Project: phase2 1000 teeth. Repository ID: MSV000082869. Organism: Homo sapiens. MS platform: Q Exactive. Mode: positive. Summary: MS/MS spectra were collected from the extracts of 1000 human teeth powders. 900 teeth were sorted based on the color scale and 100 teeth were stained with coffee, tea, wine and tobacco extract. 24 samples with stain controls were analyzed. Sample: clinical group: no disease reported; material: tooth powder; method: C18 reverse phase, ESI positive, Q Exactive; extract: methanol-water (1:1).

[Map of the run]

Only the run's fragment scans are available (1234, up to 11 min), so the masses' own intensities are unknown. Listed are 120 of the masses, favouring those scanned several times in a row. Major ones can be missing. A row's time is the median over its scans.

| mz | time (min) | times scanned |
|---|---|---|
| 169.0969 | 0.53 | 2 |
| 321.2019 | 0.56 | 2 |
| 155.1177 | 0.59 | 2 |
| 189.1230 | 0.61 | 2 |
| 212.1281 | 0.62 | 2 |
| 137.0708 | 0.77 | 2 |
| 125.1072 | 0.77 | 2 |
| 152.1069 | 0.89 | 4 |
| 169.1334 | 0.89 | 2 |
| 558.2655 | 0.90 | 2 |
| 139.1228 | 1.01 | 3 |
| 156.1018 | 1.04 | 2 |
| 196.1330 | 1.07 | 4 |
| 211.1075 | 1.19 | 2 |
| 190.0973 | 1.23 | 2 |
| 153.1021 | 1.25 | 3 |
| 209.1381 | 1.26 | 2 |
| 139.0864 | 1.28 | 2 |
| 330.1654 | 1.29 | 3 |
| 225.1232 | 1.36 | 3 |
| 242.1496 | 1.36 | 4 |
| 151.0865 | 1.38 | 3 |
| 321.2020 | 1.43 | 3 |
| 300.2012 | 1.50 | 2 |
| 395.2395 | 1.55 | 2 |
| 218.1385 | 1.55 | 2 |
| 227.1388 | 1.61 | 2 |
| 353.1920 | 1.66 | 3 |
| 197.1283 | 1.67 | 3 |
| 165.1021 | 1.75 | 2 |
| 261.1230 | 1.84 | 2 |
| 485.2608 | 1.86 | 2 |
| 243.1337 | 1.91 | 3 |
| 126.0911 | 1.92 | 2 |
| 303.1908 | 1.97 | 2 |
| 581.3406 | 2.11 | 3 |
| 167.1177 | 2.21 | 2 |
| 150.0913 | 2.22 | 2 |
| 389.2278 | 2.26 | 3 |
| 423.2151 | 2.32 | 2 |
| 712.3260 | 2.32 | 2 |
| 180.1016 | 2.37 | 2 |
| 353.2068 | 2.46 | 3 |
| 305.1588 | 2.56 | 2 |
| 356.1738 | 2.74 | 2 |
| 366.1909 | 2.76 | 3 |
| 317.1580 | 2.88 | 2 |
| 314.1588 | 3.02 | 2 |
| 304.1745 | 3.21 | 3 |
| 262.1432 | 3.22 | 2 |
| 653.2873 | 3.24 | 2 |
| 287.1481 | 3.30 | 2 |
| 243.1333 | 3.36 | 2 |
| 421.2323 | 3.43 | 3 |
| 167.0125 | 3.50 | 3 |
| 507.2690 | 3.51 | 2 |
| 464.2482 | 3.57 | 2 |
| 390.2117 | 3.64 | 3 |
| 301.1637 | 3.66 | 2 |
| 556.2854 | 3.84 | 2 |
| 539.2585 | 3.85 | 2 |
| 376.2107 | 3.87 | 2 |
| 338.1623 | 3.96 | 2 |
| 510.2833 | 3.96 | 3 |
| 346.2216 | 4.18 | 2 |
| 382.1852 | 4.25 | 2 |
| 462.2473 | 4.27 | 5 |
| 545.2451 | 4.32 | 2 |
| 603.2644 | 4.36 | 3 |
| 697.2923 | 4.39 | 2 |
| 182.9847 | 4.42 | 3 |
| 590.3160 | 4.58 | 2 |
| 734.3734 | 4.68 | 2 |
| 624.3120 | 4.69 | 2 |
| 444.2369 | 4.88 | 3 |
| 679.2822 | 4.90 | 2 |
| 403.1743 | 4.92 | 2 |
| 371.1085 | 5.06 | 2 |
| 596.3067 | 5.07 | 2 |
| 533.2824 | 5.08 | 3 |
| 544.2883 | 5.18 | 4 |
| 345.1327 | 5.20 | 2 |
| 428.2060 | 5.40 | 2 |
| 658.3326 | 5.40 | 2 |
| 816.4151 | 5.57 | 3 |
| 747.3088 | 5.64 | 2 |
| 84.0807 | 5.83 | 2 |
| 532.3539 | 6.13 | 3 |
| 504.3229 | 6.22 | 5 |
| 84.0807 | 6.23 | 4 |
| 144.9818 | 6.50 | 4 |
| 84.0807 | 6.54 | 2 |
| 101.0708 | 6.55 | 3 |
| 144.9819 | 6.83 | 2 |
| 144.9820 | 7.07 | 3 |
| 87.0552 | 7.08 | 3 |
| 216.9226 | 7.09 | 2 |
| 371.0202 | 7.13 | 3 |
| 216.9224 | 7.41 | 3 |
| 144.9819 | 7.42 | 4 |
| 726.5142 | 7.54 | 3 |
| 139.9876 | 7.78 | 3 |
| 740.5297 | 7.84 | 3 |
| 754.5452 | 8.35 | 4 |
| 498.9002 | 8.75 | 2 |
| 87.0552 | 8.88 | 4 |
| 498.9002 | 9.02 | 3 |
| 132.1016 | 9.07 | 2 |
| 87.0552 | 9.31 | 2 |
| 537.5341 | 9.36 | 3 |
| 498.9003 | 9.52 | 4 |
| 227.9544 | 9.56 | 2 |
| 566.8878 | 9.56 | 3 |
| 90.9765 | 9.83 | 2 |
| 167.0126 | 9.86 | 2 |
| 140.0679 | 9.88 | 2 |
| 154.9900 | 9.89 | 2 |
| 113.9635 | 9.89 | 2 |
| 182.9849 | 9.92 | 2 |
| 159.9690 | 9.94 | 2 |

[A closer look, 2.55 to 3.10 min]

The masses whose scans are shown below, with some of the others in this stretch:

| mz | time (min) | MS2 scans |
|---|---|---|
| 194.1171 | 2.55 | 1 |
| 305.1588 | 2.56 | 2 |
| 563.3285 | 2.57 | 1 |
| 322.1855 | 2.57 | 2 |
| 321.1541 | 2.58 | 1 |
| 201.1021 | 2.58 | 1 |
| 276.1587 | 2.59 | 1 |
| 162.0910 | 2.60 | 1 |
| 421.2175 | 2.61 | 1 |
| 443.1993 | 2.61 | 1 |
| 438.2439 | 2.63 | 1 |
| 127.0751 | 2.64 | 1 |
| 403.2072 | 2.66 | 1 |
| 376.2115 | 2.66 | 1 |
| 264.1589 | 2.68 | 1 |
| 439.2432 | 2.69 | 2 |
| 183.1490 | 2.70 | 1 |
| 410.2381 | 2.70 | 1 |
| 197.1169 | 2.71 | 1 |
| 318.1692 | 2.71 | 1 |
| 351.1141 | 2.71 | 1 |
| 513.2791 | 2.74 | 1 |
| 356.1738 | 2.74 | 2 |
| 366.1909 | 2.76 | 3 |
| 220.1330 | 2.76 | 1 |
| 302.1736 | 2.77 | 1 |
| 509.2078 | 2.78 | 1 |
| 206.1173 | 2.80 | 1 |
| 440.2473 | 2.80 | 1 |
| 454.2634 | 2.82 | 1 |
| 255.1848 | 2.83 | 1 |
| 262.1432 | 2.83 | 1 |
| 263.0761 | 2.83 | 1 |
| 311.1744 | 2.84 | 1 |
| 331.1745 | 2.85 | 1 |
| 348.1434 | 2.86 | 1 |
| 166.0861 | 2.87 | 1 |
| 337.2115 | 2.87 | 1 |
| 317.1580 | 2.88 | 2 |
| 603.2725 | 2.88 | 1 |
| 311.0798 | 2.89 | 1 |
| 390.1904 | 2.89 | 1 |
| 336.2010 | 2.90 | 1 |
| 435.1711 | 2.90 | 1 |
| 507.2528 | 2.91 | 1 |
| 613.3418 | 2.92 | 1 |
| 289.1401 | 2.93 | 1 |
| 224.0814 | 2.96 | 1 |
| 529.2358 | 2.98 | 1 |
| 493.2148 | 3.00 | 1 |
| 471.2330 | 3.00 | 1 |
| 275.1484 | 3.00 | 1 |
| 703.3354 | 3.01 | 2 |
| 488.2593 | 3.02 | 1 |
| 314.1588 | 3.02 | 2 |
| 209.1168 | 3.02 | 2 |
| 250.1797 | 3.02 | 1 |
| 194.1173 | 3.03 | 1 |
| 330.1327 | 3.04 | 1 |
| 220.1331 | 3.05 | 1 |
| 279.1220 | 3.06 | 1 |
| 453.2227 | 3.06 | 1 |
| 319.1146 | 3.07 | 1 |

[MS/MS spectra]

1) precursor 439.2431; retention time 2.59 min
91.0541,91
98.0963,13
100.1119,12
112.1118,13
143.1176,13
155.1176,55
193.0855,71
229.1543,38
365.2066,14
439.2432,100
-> Tentative composition C22H35N2O7+.
Peaks:
  m/z 439.2432 C22H35N2O7+ precursor
  m/z 365.2066 C19H29N2O5+ (loss of C3H6O2)
  m/z 229.1543 C11H21N2O3+
  m/z 193.0855 C11H13O3+
  m/z 155.1176 C8H15N2O+
  m/z 143.1176 C7H15N2O+
  m/z 112.1118 C7H14N+
  m/z 100.1119 C6H14N+
  m/z 98.0963 C6H12N+
  m/z 91.0541 C7H7+
Structure candidates for C22H34N2O7 [M+H]+, most likely first:
  CC(C)(C)OC(=O)NC(CC(O)CNC(=O)OCc1ccccc1)C(=O)OC(C)(C)C, p=0.19
  something else, p=0.81

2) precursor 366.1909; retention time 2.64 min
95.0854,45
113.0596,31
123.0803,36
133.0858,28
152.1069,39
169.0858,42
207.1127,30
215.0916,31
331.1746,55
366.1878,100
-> Low-mass fragments fit 95.0854 C7H11+.

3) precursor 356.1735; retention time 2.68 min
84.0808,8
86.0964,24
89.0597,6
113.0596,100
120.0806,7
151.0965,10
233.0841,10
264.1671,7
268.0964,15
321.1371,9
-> Low-mass fragments fit 120.0806 C8H10N+, 89.0597 C4H9O2+, 86.0964 C5H12N+, 84.0808 C5H10N+.

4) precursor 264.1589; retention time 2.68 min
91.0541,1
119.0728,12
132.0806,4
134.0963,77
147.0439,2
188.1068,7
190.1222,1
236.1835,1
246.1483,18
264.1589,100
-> Composition C15H22NO3+; not identified further.
Peaks:
  m/z 264.1589 C15H22NO3+ precursor
  m/z 246.1483 C15H20NO2+ (loss of H2O)
  m/z 188.1068 C12H14NO+ (loss of C3H8O2)
  m/z 134.0963 C9H12N+
  m/z 132.0806 C9H10N+
  m/z 119.0728 C8H9N+•

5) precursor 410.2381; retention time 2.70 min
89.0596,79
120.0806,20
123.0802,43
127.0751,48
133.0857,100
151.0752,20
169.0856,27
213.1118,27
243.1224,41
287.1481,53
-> Low-mass fragments fit 120.0806 C8H10N+, 89.0596 C4H9O2+.

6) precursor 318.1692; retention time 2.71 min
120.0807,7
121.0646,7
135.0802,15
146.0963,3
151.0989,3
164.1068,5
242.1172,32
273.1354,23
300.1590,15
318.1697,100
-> Composition C18H24NO4+; not identified further.
Peaks:
  m/z 318.1697 C18H24NO4+ precursor
  m/z 300.1590 C18H22NO3+ (loss of H2O)
  m/z 273.1354 C16H19NO3+•
  m/z 242.1172 C15H16NO2+ (loss of C3H8O2)
  m/z 164.1068 C10H14NO+
  m/z 146.0963 C10H12N+
  m/z 135.0802 C9H11O+
  m/z 121.0646 C8H9O+
  m/z 120.0807 C8H10N+

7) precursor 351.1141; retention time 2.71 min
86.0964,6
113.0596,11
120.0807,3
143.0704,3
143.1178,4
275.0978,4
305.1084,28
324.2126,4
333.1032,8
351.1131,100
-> Precursor loses H2O to 333.1032, CH2O2 to 305.1084. Candidate ion formulas, none certain: C17H17F2N2O4+, score 0.53. Top candidate: [M+H]+ of C17H16F2N2O4. If C17H17F2N2O4+: fragment formulas: 333.1032 C17H15F2N2O3+, 305.1084 C16H15F2N2O2+, 275.0978 C15H13F2N2O+, 143.0704 C7H11O3+, 113.0596 C6H9O2+, 86.0964 C5H12N+.

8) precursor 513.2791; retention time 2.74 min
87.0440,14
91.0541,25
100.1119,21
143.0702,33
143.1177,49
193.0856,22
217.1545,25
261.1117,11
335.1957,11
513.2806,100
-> Low-mass fragments fit 100.1119 C6H14N+, 91.0541 C7H7+, 87.0440 C4H7O2+. Candidate ion formulas, none certain: C25H41N2O9+, score 0.45.

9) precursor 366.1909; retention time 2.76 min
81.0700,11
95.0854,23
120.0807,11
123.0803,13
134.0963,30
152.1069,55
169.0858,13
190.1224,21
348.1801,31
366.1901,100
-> C19H28NO6+; most likely C19H27NO6 as [M+H]+. No structure assigned.
Peaks:
  m/z 366.1901 C19H28NO6+ precursor
  m/z 348.1801 C19H26NO5+ (loss of H2O)
  m/z 190.1224 C12H16NO+
  m/z 169.0858 C9H13O3+
  m/z 152.1069 C9H14NO+
  m/z 134.0963 C9H12N+
  m/z 123.0803 C8H11O+
  m/z 120.0807 C8H10N+
  m/z 95.0854 C7H11+
  m/z 81.0700 C6H9+

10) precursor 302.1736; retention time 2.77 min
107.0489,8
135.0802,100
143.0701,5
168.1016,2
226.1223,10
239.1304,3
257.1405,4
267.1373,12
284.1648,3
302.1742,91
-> Composition C18H24NO3+; not identified further.
Peaks:
  m/z 302.1742 C18H24NO3+ precursor
  m/z 267.1373 C18H19O2+ (loss of H2O + NH3)
  m/z 226.1223 C15H16NO+ (loss of C3H8O2)
  m/z 143.0701 C7H11O3+
  m/z 135.0802 C9H11O+
  m/z 107.0489 C7H7O+

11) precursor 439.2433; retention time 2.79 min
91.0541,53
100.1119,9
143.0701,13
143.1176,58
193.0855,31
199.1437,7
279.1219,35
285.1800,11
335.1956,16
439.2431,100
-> Low-mass fragments fit 100.1119 C6H14N+, 91.0541 C7H7+. Candidate ion formulas, none certain: C22H35N2O7+, score 0.21.

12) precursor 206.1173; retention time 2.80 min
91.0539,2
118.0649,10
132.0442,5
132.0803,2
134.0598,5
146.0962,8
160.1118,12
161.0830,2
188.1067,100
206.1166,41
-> C12H16NO2+; most likely C12H15NO2 as [M+H]+. No structure assigned.
Peaks:
  m/z 206.1166 C12H16NO2+ precursor
  m/z 188.1067 C12H14NO+ (loss of H2O)
  m/z 160.1118 C11H14N+ (loss of CH2O2)
  m/z 146.0962 C10H12N+ (loss of C2H4O2)
  m/z 134.0598 C8H8NO+ (loss of C4H8O)
  m/z 132.0442 C8H6NO+ (loss of C4H10O)
  m/z 118.0649 C8H8N+ (loss of C4H8O2)

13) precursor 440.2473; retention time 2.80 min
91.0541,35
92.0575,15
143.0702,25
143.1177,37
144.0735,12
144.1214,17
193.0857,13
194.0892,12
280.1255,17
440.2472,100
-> Tentative composition C19H38NO10+. This scan alone may not settle the call.

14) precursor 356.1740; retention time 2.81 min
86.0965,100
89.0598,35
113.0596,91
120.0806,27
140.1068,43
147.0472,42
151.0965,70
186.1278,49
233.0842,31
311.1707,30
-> Low-mass fragments fit 120.0806 C8H10N+, 89.0598 C4H9O2+, 86.0965 C5H12N+.

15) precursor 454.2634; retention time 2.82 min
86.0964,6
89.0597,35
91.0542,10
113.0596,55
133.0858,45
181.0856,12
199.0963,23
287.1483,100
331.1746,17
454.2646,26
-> C20H40NO10+; most likely C20H36O10 as [M+NH4]+. No structure assigned.
Peaks:
  m/z 454.2646 C20H40NO10+ precursor
  m/z 199.0963 C10H15O4+
  m/z 181.0856 C10H13O3+
  m/z 133.0858 C6H13O3+
  m/z 113.0596 C6H9O2+
  m/z 91.0542 C7H7+
  m/z 89.0597 C4H9O2+

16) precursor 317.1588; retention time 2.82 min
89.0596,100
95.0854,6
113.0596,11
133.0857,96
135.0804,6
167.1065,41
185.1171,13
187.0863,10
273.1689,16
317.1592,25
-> Tentative composition C15H25O7+.
Peaks:
  m/z 317.1592 C15H25O7+ precursor
  m/z 273.1689 C14H25O5+ (loss of CO2)
  m/z 185.1171 C10H17O3+
  m/z 167.1065 C10H15O2+
  m/z 135.0804 C9H11O+
  m/z 133.0857 C6H13O3+
  m/z 113.0596 C6H9O2+
  m/z 95.0854 C7H11+
  m/z 89.0596 C4H9O2+

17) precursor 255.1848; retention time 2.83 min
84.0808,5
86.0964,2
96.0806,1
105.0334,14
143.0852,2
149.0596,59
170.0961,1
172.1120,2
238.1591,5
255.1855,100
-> Composition C17H23N2+; not identified further. This scan alone may not settle the call.

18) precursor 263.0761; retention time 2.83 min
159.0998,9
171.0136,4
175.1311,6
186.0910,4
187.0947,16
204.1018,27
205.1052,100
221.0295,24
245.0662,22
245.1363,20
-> Precursor loses H2O to 245.0662, C3H6 to 221.0295.

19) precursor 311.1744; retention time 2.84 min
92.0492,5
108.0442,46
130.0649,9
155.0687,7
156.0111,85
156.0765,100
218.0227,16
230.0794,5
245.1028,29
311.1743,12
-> Low-mass fragments fit 130.0649 C9H8N+, 92.0492 C6H6N+.

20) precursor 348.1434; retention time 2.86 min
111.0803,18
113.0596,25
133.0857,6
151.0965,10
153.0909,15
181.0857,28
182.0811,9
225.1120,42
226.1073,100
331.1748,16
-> C18H22NO6+; most likely C18H21NO6 as [M+H]+. No structure assigned.
Peaks:
  m/z 226.1073 C11H16NO4+
  m/z 225.1120 C12H17O4+
  m/z 182.0811 C9H12NO3+
  m/z 181.0857 C10H13O3+
  m/z 153.0909 C9H13O2+
  m/z 151.0965 C6H15O4+
  m/z 133.0857 C6H13O3+
  m/z 113.0596 C6H9O2+
  m/z 111.0803 C7H11O+

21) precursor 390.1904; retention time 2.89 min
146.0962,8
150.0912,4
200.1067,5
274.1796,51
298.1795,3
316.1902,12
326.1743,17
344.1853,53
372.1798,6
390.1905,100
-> C21H28NO6+; most likely C21H27NO6 as [M+H]+. No structure assigned.
Peaks:
  m/z 390.1905 C21H28NO6+ precursor
  m/z 372.1798 C21H26NO5+ (loss of H2O)
  m/z 344.1853 C20H26NO4+ (loss of CH2O2)
  m/z 326.1743 C20H24NO3+ (loss of CH2O2 + H2O)
  m/z 316.1902 C19H26NO3+ (loss of C2H2O3)
  m/z 298.1795 C19H24NO2+ (loss of C2H4O4)
  m/z 274.1796 C17H24NO2+
  m/z 200.1067 C13H14NO+
  m/z 150.0912 C9H12NO+
  m/z 146.0962 C10H12N+

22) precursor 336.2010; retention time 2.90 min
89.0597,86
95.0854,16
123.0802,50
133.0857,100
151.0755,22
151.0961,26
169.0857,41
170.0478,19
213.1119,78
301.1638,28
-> C15H30NO7+; most likely C15H26O7 as [M+NH4]+. No structure assigned.
Peaks:
  m/z 301.1638 C15H25O6+ (loss of H2O + NH3)
  m/z 169.0857 C9H13O3+
  m/z 151.0961 C6H15O4+
  m/z 151.0755 C9H11O2+
  m/z 133.0857 C6H13O3+
  m/z 123.0802 C8H11O+
  m/z 95.0854 C7H11+
  m/z 89.0597 C4H9O2+

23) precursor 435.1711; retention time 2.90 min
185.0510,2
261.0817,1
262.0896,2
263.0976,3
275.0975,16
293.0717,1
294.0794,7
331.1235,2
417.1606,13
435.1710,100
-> Tentatively COC(=O)CCC(C[P+](c1ccccc1)(c1ccccc1)c1ccccc1)C(=O)OC (C26H28O4P, [M]+).
Peaks:
  m/z 435.1710 C26H28O4P+ precursor
  m/z 417.1606 C26H26O3P+ (loss of H2O)
Structure candidates for C26H28O4P [M]+, most likely first:
  COC(=O)CCC(C[P+](c1ccccc1)(c1ccccc1)c1ccccc1)C(=O)OC, p=0.65
  something else, p=0.35

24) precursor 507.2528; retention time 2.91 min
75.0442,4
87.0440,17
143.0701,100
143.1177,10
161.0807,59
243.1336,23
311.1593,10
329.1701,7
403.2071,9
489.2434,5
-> Low-mass fragments fit 87.0440 C4H7O2+. Candidate ion formulas, none certain: C22H39N2O11+, score 0.43; C26H39N2O6S+, score 0.14.

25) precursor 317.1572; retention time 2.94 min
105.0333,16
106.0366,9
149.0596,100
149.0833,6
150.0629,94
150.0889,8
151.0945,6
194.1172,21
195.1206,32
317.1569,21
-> Tentative composition C15H25O7+. This scan alone may not settle the call. Some main peaks are unassigned, so the spectrum may be mixed.

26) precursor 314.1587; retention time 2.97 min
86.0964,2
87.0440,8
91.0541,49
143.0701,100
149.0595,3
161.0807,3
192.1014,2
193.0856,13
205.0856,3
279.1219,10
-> Tentative composition C15H24NO6+.
Peaks:
  m/z 279.1219 C15H19O5+ (loss of H2O + NH3)
  m/z 193.0856 C11H13O3+
  m/z 143.0701 C7H11O3+
  m/z 91.0541 C7H7+
  m/z 87.0440 C4H7O2+

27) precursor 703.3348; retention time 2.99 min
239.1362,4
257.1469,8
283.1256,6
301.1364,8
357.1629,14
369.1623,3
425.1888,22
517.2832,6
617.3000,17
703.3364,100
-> Unassigned.

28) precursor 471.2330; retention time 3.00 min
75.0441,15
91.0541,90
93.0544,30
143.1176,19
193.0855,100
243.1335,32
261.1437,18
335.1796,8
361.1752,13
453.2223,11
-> Precursor loses H2O to 453.2223. Candidate ion formulas, none certain: C22H35N2O9+, score 0.54. Top candidate: [M+H]+ of C22H34N2O9. If C22H35N2O9+: peaks explained: 453.2223 C22H33N2O8+, 361.1752 C19H25N2O5+, 335.1796 C14H27N2O7+, 261.1437 C11H21N2O5+, 243.1335 C11H19N2O4+, 193.0855 C11H13O3+, 143.1176 C7H15N2O+, 93.0544 C3H9O3+, 91.0541 C7H7+, 75.0441 C3H7O2+.

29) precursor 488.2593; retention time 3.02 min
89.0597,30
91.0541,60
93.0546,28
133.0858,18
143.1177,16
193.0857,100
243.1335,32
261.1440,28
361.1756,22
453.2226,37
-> Precursor loses H2O + NH3 to 453.2226. Low-mass fragments fit 93.0546 C3H9O3+, 91.0541 C7H7+, 89.0597 C4H9O2+.

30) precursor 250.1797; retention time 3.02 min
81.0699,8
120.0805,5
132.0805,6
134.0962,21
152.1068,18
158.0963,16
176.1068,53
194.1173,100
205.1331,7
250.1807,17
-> C15H24NO2+; most likely C15H23NO2 as [M+H]+. No structure assigned.
Peaks:
  m/z 250.1807 C15H24NO2+ precursor
  m/z 194.1173 C11H16NO2+ (loss of C4H8)
  m/z 176.1068 C11H14NO+ (loss of C4H10O)
  m/z 152.1068 C9H14NO+ (loss of C6H10O)
  m/z 134.0962 C9H12N+
  m/z 132.0805 C9H10N+
  m/z 120.0805 C8H10N+
  m/z 81.0699 C6H9+

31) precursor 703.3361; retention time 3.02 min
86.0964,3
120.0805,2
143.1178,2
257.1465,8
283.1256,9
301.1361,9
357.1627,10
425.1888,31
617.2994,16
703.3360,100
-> Low-mass fragments fit 120.0805 C8H10N+, 86.0964 C5H12N+.

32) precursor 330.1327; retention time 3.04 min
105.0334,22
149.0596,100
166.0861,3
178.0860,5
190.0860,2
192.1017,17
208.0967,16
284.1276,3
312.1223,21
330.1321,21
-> C18H20NO5+; most likely C18H19NO5 as [M+H]+. No structure assigned.
Peaks:
  m/z 330.1321 C18H20NO5+ precursor
  m/z 312.1223 C18H18NO4+ (loss of H2O)
  m/z 208.0967 C11H14NO3+
  m/z 192.1017 C11H14NO2+
  m/z 178.0860 C10H12NO2+
  m/z 149.0596 C9H9O2+
  m/z 105.0334 C7H5O+

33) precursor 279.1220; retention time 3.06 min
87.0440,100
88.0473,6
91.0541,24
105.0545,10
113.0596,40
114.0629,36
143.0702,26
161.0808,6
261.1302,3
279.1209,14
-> Tentative composition C15H19O5+.
Peaks:
  m/z 279.1209 C15H19O5+ precursor
  m/z 161.0808 C7H13O4+
  m/z 143.0702 C7H11O3+
  m/z 113.0596 C6H9O2+
  m/z 105.0545 C4H9O3+
  m/z 91.0541 C7H7+
  m/z 87.0440 C4H7O2+

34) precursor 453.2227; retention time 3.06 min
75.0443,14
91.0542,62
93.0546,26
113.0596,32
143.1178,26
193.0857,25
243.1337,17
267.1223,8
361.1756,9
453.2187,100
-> Low-mass fragments fit 93.0546 C3H9O3+, 91.0542 C7H7+, 75.0443 C3H7O2+. Candidate ion formulas, none certain: C22H33N2O8+, score 0.20.

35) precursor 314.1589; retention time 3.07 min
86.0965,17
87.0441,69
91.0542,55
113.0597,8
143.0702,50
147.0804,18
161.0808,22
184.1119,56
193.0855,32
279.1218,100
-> Tentative composition C15H24NO6+.
Peaks:
  m/z 279.1218 C15H19O5+ (loss of H2O + NH3)
  m/z 193.0855 C11H13O3+
  m/z 184.1119 C13H14N+
  m/z 161.0808 C7H13O4+
  m/z 147.0804 C10H11O+
  m/z 143.0702 C7H11O3+
  m/z 113.0597 C6H9O2+
  m/z 91.0542 C7H7+
  m/z 87.0441 C4H7O2+
  m/z 86.0965 C5H12N+

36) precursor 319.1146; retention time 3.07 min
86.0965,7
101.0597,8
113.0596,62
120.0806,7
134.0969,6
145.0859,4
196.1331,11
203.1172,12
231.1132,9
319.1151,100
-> Low-mass fragments fit 120.0806 C8H10N+, 86.0965 C5H12N+.

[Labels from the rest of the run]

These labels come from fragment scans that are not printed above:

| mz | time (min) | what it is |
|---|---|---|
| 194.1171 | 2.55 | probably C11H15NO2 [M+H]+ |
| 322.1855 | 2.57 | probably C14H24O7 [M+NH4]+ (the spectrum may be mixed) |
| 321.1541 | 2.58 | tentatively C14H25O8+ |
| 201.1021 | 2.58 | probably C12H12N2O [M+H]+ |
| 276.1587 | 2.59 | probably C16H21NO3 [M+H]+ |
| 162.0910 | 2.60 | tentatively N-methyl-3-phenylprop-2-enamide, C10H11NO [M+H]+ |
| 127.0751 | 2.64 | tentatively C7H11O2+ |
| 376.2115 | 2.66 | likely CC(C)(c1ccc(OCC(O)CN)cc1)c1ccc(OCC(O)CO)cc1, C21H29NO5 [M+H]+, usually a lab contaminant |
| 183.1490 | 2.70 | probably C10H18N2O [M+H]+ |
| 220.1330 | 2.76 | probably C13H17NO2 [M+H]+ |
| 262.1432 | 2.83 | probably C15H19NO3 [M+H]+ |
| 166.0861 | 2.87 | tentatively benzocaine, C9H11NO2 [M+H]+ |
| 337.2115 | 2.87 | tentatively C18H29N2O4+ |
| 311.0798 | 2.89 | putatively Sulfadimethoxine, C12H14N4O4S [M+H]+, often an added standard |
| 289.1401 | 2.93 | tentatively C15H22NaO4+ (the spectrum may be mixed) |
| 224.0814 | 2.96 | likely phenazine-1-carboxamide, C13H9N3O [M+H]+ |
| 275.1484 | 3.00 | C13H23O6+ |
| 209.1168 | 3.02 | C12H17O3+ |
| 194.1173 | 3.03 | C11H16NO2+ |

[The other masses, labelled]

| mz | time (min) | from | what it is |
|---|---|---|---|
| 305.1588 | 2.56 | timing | probably [M+H]+ of the molecule that gives 322.1855 (C14H24O7) |
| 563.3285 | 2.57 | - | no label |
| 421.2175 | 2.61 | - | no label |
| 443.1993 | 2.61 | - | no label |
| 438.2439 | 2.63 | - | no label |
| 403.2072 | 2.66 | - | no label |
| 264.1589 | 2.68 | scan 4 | C15H22NO3+ |
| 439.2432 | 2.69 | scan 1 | tentatively C22H35N2O7+ |
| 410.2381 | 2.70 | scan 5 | no label |
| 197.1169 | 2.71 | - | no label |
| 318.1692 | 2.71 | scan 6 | C18H24NO4+ |
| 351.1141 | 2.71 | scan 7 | no label |
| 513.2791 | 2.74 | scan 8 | no label |
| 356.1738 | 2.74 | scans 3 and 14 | no label |
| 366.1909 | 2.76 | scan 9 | probably C19H27NO6 [M+H]+ |
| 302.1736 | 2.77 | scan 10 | C18H24NO3+ |
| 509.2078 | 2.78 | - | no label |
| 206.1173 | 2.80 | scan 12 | probably C12H15NO2 [M+H]+ |
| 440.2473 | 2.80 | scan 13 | tentatively C19H38NO10+ |
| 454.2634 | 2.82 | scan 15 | probably C20H36O10 [M+NH4]+ |
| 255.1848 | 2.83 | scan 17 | probably C17H23N2+ |
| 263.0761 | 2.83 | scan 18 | no label |
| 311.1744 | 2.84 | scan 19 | no label |
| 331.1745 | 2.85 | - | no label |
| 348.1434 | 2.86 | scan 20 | probably C18H21NO6 [M+H]+ |
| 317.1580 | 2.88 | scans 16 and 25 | tentatively C15H25O7+ |
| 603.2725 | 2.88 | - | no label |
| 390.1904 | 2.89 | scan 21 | probably C21H27NO6 [M+H]+ |
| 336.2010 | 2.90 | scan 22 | probably C15H26O7 [M+NH4]+ |
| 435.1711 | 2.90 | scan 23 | tentatively COC(=O)CCC(C[P+](c1ccccc1)(c1ccccc1)c1ccccc1)C(=O)OC, C26H28O4P [M]+ |
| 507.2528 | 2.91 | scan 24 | no label |
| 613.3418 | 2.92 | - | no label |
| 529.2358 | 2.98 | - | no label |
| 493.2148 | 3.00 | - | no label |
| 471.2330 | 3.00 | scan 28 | no label |
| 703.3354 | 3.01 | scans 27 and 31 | no label |
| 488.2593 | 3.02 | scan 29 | no label |
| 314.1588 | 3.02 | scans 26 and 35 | tentatively C15H24NO6+ |
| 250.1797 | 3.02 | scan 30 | probably C15H23NO2 [M+H]+ |
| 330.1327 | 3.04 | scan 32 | probably C18H19NO5 [M+H]+ |
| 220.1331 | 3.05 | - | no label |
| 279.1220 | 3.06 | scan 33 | tentatively C15H19O5+ |
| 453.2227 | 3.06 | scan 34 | no label |
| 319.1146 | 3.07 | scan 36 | no label |

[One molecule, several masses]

- At 2.57 min, 2 masses probably come from one molecule, C14H24O7: 322.1855 [M+NH4]+ and 305.1588 [M+H]+.